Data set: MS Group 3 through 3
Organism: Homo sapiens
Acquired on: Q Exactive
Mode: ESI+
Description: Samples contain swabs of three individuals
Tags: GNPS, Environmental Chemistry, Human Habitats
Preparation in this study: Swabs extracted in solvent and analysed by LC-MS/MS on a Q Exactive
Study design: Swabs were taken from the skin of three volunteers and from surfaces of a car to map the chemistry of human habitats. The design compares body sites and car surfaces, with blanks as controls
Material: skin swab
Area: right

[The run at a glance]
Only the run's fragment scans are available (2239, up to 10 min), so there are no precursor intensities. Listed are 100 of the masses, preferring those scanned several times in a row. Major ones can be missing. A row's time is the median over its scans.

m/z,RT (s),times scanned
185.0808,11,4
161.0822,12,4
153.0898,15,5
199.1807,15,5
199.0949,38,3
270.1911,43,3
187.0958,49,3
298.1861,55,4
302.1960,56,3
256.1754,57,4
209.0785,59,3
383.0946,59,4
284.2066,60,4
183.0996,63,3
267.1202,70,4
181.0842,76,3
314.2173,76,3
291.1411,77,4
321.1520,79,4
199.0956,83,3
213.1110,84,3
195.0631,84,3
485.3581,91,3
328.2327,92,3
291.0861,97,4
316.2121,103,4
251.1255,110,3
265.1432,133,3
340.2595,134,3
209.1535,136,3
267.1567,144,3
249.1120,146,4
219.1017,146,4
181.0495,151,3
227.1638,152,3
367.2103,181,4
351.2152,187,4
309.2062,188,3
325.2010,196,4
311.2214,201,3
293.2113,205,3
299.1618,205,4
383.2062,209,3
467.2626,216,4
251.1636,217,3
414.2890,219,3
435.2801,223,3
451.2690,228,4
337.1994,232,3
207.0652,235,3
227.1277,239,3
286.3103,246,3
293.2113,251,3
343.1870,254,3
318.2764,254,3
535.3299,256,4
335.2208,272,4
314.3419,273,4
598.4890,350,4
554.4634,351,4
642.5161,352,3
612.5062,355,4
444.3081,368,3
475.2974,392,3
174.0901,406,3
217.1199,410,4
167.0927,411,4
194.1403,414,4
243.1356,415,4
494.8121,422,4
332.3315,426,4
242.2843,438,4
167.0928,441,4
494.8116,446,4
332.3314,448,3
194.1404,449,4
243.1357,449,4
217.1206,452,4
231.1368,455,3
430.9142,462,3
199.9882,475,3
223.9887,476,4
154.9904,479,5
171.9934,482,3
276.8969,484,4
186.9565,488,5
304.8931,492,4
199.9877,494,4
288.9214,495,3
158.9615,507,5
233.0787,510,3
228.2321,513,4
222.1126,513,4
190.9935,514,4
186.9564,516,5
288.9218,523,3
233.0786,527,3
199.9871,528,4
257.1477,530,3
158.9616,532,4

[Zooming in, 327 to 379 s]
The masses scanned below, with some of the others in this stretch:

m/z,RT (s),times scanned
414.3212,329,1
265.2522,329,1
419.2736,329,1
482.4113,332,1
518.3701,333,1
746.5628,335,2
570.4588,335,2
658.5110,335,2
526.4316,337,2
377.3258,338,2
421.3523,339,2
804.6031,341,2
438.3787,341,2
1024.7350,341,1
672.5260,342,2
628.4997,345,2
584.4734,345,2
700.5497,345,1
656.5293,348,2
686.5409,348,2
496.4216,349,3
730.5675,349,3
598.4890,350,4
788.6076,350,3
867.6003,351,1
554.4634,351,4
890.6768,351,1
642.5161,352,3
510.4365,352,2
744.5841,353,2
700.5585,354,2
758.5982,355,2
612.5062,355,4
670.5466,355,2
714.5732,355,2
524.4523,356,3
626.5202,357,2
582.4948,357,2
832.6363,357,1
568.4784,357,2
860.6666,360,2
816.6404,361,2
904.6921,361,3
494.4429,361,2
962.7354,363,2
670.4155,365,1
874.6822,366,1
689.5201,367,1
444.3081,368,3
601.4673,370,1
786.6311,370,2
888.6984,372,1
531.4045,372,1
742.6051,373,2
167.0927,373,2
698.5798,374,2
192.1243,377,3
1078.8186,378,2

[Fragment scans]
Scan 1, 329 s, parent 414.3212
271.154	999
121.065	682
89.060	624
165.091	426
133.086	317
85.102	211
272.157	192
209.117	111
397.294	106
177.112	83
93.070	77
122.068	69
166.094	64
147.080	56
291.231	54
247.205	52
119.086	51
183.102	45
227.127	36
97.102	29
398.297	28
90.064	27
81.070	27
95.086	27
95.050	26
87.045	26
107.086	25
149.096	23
Ion C23H44NO5+, likely [M+NH4]+ of C23H40O5; structure open. (p = 0.99).
Peaks: 85.102 C6H13+; 93.070 C7H9+; 119.086 C9H11+; 121.065 C8H9O+; 147.080 C10H11O+; 165.091 C10H13O2+; 183.102 C10H15O3+; 209.117 C12H17O3+; 271.154 C14H23O5+ (loss of C9H21N); 397.294 C23H41O5+ (loss of NH3)

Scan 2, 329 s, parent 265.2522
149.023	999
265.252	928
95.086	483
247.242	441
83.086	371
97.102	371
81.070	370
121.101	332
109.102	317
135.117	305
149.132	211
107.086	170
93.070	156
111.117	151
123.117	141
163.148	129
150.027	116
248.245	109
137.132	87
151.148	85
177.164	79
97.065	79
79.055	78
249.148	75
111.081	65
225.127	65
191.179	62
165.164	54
Composition C18H33O+; not identified further. (p = 1.00). Class: Fatty Acyls.
Peaks: 79.055 C6H7+ (loss of C12H26O); 81.070 C6H9+ (loss of C12H24O); 83.086 C6H11+ (loss of C12H22O); 93.070 C7H9+ (loss of C11H24O); 95.086 C7H11+ (loss of C11H22O); 97.065 C6H9O+ (loss of C12H24); 97.102 C7H13+ (loss of C11H20O); 107.086 C8H11+ (loss of C10H22O); 109.102 C8H13+ (loss of C10H20O); 111.081 C7H11O+ (loss of C11H22); 111.117 C8H15+ (loss of C10H18O); 121.101 C9H13+ (loss of C9H20O); 123.117 C9H15+ (loss of C9H18O); 135.117 C10H15+ (loss of C8H18O); 137.132 C10H17+ (loss of C8H16O); 149.132 C11H17+ (loss of C7H16O); 151.148 C11H19+ (loss of C7H14O); 163.148 C12H19+ (loss of C6H14O); 165.164 C12H21+ (loss of C6H12O); 177.164 C13H21+ (loss of C5H12O); 191.179 C14H23+ (loss of C4H10O); 247.242 C18H31+ (loss of H2O); 265.252 precursor

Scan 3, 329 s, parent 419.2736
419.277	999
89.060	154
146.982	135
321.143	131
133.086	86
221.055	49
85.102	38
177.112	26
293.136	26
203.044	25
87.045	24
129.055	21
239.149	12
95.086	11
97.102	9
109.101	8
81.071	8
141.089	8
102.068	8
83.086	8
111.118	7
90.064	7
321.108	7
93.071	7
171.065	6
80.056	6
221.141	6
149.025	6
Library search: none. No confident formula. Low-mass fragments fit 129.055 C6H9O3+, 109.101 C8H13+, 97.102 C7H13+, 95.086 C7H11+, 89.060 C4H9O2+, 87.045 C4H7O2+, 85.102 C6H13+. Possible markers: 89.060 (polyethylene glycol unit).

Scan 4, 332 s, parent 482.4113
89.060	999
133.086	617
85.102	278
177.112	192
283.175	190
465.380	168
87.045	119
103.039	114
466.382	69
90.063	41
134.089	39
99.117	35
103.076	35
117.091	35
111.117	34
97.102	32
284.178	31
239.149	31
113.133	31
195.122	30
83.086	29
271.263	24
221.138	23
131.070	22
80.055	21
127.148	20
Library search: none. No confident formula. Low-mass fragments fit 103.039 C4H7O3+, 89.060 C4H9O2+, 87.045 C4H7O2+, 85.102 C6H13+. Possible markers: 89.060 (polyethylene glycol unit).

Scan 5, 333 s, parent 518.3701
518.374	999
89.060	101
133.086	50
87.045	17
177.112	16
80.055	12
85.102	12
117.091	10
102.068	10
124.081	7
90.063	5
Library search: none. Formula candidates: C27H52NO8+, score 0.32. Low-mass fragments fit 117.091 C6H13O2+, 89.060 C4H9O2+, 87.045 C4H7O2+, 85.102 C6H13+. Possible markers: 89.060 (polyethylene glycol unit).

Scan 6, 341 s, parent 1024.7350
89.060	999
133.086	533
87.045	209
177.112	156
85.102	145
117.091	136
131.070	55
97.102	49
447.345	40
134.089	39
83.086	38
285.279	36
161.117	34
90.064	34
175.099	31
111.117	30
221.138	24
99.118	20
[M+NH4]+ of C50H102O19; a weak lead is CCCCCCCCCCCCCCOCCOCCOCCOCCOCCOCCOCCOCCOCCOCCOCCOCCOCCOCCOCCOCCOCCOCCO or something close to it. (p = 0.51).
Peaks: 85.102 C6H13+; 87.045 C4H7O2+; 89.060 C4H9O2+; 97.102 C7H13+; 117.091 C6H13O2+; 131.070 C6H11O3+; 177.112 C8H17O4+
Possible structures for C50H102O19 [M+NH4]+ (probability): CCCCCCCCCCCCCCOCCOCCOCCOCCOCCOCCOCCOCCOCCOCCOCCOCCOCCOCCOCCOCCOCCOCCO: 0.33; none of these: 0.67

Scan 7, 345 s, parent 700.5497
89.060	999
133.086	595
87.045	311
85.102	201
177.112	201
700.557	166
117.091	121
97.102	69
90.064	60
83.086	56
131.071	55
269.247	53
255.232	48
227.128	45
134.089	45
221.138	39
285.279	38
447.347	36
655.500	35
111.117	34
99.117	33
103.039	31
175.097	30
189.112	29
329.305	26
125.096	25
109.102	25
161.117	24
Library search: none. No confident formula. Low-mass fragments fit 131.071 C6H11O3+, 117.091 C6H13O2+, 97.102 C7H13+, 89.060 C4H9O2+, 87.045 C4H7O2+, 85.102 C6H13+, 83.086 C6H11+. Possible markers: 89.060 (polyethylene glycol unit).

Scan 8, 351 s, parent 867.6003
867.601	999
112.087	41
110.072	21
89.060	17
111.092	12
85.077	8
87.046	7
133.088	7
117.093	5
Composition C43H88NaO15+; not identified further. This ion alone may not settle the call.

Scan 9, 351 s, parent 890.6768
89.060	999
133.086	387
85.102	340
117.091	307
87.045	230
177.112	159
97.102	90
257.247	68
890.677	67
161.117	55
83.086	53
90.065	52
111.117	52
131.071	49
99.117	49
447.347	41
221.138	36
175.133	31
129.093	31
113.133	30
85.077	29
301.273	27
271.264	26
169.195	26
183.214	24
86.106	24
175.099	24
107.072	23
[M+NH4]+ of C45H92O15; a weak lead is CCCCCCCCCCCCCCCCCOCCOCCOCCOCCOCCOCCOCCOCCOCCOCCOCCOCCOCCOCCO or something close to it. (p = 0.52). Class: Organooxygen compounds.
Peaks: 83.086 C6H11+; 85.102 C6H13+; 87.045 C4H7O2+; 89.060 C4H9O2+; 97.102 C7H13+; 99.117 C7H15+; 111.117 C8H15+; 117.091 C6H13O2+; 131.071 C6H11O3+; 161.117 C8H17O3+; 177.112 C8H17O4+; 257.247 C16H33O2+; 447.347 C28H47O4+; 890.677 precursor

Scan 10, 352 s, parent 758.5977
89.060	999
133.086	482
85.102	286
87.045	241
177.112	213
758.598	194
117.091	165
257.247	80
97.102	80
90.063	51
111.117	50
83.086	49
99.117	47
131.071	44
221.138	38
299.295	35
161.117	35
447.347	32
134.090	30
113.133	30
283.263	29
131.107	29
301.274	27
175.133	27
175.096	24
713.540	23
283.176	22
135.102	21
[M+NH4]+ of C39H80O12; a weak lead is CCCCCCCCCCCCCCCCCOCCOCCOCCOCCOCCOCCOCCOCCOCCOCCOCCO or something close to it. (p = 0.52). Class: Organooxygen compounds.
Peaks: 83.086 C6H11+; 85.102 C6H13+; 87.045 C4H7O2+; 89.060 C4H9O2+; 97.102 C7H13+; 99.117 C7H15+; 111.117 C8H15+; 117.091 C6H13O2+; 131.071 C6H11O3+; 177.112 C8H17O4+; 257.247 C16H33O2+; 758.598 precursor

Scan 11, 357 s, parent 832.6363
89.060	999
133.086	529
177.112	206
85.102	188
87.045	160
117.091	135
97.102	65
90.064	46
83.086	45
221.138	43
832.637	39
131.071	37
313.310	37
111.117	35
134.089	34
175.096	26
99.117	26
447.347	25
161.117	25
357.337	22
[M+NH4]+ of C42H86O14; a weak lead is CCCCCCCCCCCCCCCCOCCOCCOCCOCCOCCOCCOCCOCCOCCOCCOCCOCCOCCO or something close to it. (p = 0.52). Class: Organooxygen compounds.
Peaks: 83.086 C6H11+; 85.102 C6H13+; 87.045 C4H7O2+; 89.060 C4H9O2+; 97.102 C7H13+; 117.091 C6H13O2+; 177.112 C8H17O4+; 221.138 C10H21O5+; 832.637 precursor

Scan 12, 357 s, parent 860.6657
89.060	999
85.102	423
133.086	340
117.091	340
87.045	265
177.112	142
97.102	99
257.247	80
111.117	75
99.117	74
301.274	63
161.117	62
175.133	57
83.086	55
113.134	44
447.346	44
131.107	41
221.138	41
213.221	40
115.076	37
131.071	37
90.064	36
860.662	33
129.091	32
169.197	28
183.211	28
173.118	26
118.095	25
[M+NH4]+ of C44H90O14; a weak lead is CCCCCCCCCCCCCCCCCCOCCOCCOCCOCCOCCOCCOCCOCCOCCOCCOCCOCCOCCO or something close to it. (p = 0.52). Class: Organooxygen compounds.
Peaks: 83.086 C6H11+; 85.102 C6H13+; 87.045 C4H7O2+; 89.060 C4H9O2+; 97.102 C7H13+; 99.117 C7H15+; 111.117 C8H15+; 117.091 C6H13O2+; 131.107 C7H15O2+; 161.117 C8H17O3+; 175.133 C9H19O3+; 177.112 C8H17O4+; 221.138 C10H21O5+; 257.247 C16H33O2+; 301.274 C18H37O3+; 447.346 C28H47O4+; 860.662 precursor

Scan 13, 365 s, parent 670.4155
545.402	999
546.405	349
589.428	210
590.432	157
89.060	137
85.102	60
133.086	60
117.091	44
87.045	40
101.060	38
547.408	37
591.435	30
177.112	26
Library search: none. No confident formula. Low-mass fragments fit 89.060 C4H9O2+, 85.102 C6H13+.

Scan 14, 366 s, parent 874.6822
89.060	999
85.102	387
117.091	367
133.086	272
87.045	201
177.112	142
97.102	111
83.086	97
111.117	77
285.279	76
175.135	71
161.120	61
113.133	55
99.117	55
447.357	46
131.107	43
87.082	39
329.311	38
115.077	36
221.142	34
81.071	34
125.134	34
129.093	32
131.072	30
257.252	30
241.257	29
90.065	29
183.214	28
Ion C45H96NO14+, likely [M+NH4]+ of C45H92O14; structure open. (p = 0.71).
Peaks: 83.086 C6H11+; 85.102 C6H13+; 87.045 C4H7O2+; 89.060 C4H9O2+; 97.102 C7H13+; 99.117 C7H15+; 111.117 C8H15+; 113.133 C8H17+; 117.091 C6H13O2+; 131.107 C7H15O2+; 177.112 C8H17O4+; 285.279 C18H37O2+

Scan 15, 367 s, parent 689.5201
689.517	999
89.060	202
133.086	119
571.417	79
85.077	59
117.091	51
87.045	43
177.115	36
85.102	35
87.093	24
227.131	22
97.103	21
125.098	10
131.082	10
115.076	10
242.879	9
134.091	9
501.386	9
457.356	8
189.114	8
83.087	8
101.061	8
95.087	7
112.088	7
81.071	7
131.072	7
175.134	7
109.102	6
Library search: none. No confident formula. Low-mass fragments fit 117.091 C6H13O2+, 89.060 C4H9O2+, 87.045 C4H7O2+, 85.102 C6H13+. Possible markers: 89.060 (polyethylene glycol unit).

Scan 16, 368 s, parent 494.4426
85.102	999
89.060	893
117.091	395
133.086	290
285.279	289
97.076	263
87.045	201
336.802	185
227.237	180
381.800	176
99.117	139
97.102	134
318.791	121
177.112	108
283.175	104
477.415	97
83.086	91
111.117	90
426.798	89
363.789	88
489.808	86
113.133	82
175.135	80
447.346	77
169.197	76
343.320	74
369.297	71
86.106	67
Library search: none. No confident formula. Low-mass fragments fit 117.091 C6H13O2+, 113.133 C8H17+, 111.117 C8H15+, 99.117 C7H15+, 97.102 C7H13+, 97.076 C5H9N2+, 89.060 C4H9O2+, 87.045 C4H7O2+, 85.102 C6H13+, 83.086 C6H11+. Possible markers: 89.060 (polyethylene glycol unit).

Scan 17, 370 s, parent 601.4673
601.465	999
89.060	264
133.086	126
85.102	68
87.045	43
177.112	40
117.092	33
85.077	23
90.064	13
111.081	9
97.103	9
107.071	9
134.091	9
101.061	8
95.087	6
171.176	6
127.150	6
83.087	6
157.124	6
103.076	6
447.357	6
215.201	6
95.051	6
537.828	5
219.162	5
Ion formula probably C32H66NaO8+. This ion alone may not settle the call. (p = 0.59).
Peaks: 85.102 C6H13+; 87.045 C4H7O2+; 117.092 C6H13O2+; 601.465 precursor

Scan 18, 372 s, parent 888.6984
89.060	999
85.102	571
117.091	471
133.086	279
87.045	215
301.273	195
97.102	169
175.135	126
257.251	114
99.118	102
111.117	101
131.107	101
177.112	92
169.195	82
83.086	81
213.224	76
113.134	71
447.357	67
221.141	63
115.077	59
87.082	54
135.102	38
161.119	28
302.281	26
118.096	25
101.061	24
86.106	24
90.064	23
Ion C46H98NO14+, likely [M+NH4]+ of C46H94O14; structure open. (p = 0.79).
Peaks: 83.086 C6H11+; 85.102 C6H13+; 87.045 C4H7O2+; 89.060 C4H9O2+; 97.102 C7H13+; 111.117 C8H15+; 117.091 C6H13O2+; 131.107 C7H15O2+; 169.195 C12H25+; 175.135 C12H17N+•; 177.112 C8H17O4+; 301.273 C18H37O3+

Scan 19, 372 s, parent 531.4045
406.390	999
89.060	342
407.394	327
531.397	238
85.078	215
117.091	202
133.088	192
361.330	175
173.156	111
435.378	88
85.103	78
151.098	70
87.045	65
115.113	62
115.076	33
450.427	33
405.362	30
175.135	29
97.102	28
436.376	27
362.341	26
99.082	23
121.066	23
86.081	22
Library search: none. No confident formula. Low-mass fragments fit 117.091 C6H13O2+, 89.060 C4H9O2+. Possible markers: 89.060 (polyethylene glycol unit).

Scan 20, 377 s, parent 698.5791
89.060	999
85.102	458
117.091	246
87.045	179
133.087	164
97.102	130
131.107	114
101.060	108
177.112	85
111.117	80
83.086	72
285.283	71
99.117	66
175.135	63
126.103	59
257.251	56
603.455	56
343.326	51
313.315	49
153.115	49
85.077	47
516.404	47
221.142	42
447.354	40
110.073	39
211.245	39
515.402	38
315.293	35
Ion C37H80NO10+, likely [M+NH4]+ of C37H76O10; structure open. (p = 0.79). Class: Organooxygen compounds.
Peaks: 83.086 C6H11+; 85.102 C6H13+; 87.045 C4H7O2+; 97.102 C7H13+; 99.117 C7H15+; 101.060 C5H9O2+; 111.117 C8H15+; 117.091 C6H13O2+; 131.107 C7H15O2+
Possible structures for C37H76O10 [M+NH4]+ (probability): CCCCCCCCCCCCCCOCC(C)OCC(C)OCC(C)OCC(C)OCC(C)OCCOCCOCCOCCO: 0.10; none of these: 0.90

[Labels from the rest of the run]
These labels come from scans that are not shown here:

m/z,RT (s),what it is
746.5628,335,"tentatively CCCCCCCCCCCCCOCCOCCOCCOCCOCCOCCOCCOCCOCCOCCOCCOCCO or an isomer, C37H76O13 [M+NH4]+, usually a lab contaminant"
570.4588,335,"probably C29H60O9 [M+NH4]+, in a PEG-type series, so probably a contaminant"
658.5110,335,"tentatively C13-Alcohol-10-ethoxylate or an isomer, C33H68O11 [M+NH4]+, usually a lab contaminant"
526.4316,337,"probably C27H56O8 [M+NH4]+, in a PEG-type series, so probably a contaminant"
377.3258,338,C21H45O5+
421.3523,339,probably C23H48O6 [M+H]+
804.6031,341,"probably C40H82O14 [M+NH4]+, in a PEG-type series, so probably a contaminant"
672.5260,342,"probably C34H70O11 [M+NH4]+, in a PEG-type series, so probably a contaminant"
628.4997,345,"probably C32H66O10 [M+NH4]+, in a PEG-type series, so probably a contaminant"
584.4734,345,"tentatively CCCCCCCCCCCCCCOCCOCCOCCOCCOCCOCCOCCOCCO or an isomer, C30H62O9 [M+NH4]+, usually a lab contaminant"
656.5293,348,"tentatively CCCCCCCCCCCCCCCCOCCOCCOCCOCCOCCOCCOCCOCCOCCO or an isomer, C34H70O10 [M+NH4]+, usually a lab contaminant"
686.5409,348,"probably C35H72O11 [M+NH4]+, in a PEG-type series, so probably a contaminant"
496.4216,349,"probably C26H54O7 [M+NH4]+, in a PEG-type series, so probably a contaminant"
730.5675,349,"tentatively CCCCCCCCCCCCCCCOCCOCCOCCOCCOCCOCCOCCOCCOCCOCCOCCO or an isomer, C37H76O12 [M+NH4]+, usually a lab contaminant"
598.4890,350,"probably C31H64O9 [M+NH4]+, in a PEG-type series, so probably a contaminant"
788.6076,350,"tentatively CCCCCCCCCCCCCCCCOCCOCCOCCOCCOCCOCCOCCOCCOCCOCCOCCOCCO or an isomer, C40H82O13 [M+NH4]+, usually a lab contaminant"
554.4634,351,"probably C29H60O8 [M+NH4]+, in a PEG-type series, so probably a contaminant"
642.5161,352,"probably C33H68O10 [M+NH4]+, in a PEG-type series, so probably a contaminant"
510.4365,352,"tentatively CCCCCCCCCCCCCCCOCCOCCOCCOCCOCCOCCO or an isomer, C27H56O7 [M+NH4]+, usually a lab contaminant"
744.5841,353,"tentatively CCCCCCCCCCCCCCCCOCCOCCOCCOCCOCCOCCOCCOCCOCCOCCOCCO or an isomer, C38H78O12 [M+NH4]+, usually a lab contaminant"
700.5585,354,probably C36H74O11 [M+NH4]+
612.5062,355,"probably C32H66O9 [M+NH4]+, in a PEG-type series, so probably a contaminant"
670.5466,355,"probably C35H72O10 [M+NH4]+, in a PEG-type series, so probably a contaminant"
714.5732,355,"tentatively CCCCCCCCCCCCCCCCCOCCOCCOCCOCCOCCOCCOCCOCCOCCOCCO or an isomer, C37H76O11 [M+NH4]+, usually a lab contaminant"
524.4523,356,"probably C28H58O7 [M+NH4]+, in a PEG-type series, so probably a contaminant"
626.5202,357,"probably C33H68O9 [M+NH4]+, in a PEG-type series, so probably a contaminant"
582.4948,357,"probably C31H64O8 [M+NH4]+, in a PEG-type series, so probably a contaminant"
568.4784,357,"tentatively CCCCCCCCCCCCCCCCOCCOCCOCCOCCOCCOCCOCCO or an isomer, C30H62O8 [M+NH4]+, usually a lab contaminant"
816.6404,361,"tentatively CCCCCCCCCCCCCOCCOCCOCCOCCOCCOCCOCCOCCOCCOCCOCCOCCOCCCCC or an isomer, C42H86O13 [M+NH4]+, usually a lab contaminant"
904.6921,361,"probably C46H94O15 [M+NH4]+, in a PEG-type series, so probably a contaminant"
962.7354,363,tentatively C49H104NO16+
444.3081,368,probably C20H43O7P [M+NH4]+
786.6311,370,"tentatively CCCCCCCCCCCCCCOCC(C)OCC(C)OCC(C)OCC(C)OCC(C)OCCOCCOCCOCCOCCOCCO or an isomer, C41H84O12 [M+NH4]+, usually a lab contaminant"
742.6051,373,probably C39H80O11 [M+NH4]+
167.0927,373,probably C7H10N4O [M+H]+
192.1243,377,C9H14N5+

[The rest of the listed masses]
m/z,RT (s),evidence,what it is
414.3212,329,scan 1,"probably C23H40O5 [M+NH4]+, in a PEG-type series, so probably a contaminant"
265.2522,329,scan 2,C18H33O+
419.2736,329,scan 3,unlabelled
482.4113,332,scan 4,unlabelled
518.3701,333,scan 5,unlabelled
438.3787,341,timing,probably [M+NH4]+ of the molecule that gives 421.3523 (C23H48O6)
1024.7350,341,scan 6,"tentatively CCCCCCCCCCCCCCOCCOCCOCCOCCOCCOCCOCCOCCOCCOCCOCCOCCOCCOCCOCCOCCOCCOCCO or an isomer, C50H102O19 [M+NH4]+, usually a lab contaminant"
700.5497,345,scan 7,unlabelled
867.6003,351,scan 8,probably C43H88NaO15+
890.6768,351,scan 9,"tentatively CCCCCCCCCCCCCCCCCOCCOCCOCCOCCOCCOCCOCCOCCOCCOCCOCCOCCOCCOCCO or an isomer, C45H92O15 [M+NH4]+, usually a lab contaminant"
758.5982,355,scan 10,"tentatively CCCCCCCCCCCCCCCCCOCCOCCOCCOCCOCCOCCOCCOCCOCCOCCOCCO or an isomer, C39H80O12 [M+NH4]+, usually a lab contaminant"
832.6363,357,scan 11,"tentatively CCCCCCCCCCCCCCCCOCCOCCOCCOCCOCCOCCOCCOCCOCCOCCOCCOCCOCCO or an isomer, C42H86O14 [M+NH4]+, usually a lab contaminant"
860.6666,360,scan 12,"tentatively CCCCCCCCCCCCCCCCCCOCCOCCOCCOCCOCCOCCOCCOCCOCCOCCOCCOCCOCCO or an isomer, C44H90O14 [M+NH4]+, usually a lab contaminant"
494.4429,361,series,"likely an ethoxylated polymer, in a series with steps of C2H4O"
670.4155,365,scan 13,unlabelled
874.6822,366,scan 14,probably C45H92O14 [M+NH4]+
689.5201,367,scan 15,unlabelled
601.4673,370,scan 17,tentatively C32H66NaO8+
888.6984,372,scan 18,probably C46H94O14 [M+NH4]+
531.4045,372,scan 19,unlabelled
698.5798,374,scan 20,probably C37H76O10 [M+NH4]+
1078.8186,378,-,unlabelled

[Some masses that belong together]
- At 339 s, 2 masses probably come from one molecule, C23H48O6: 421.3523 [M+H]+ and 438.3787 [M+NH4]+.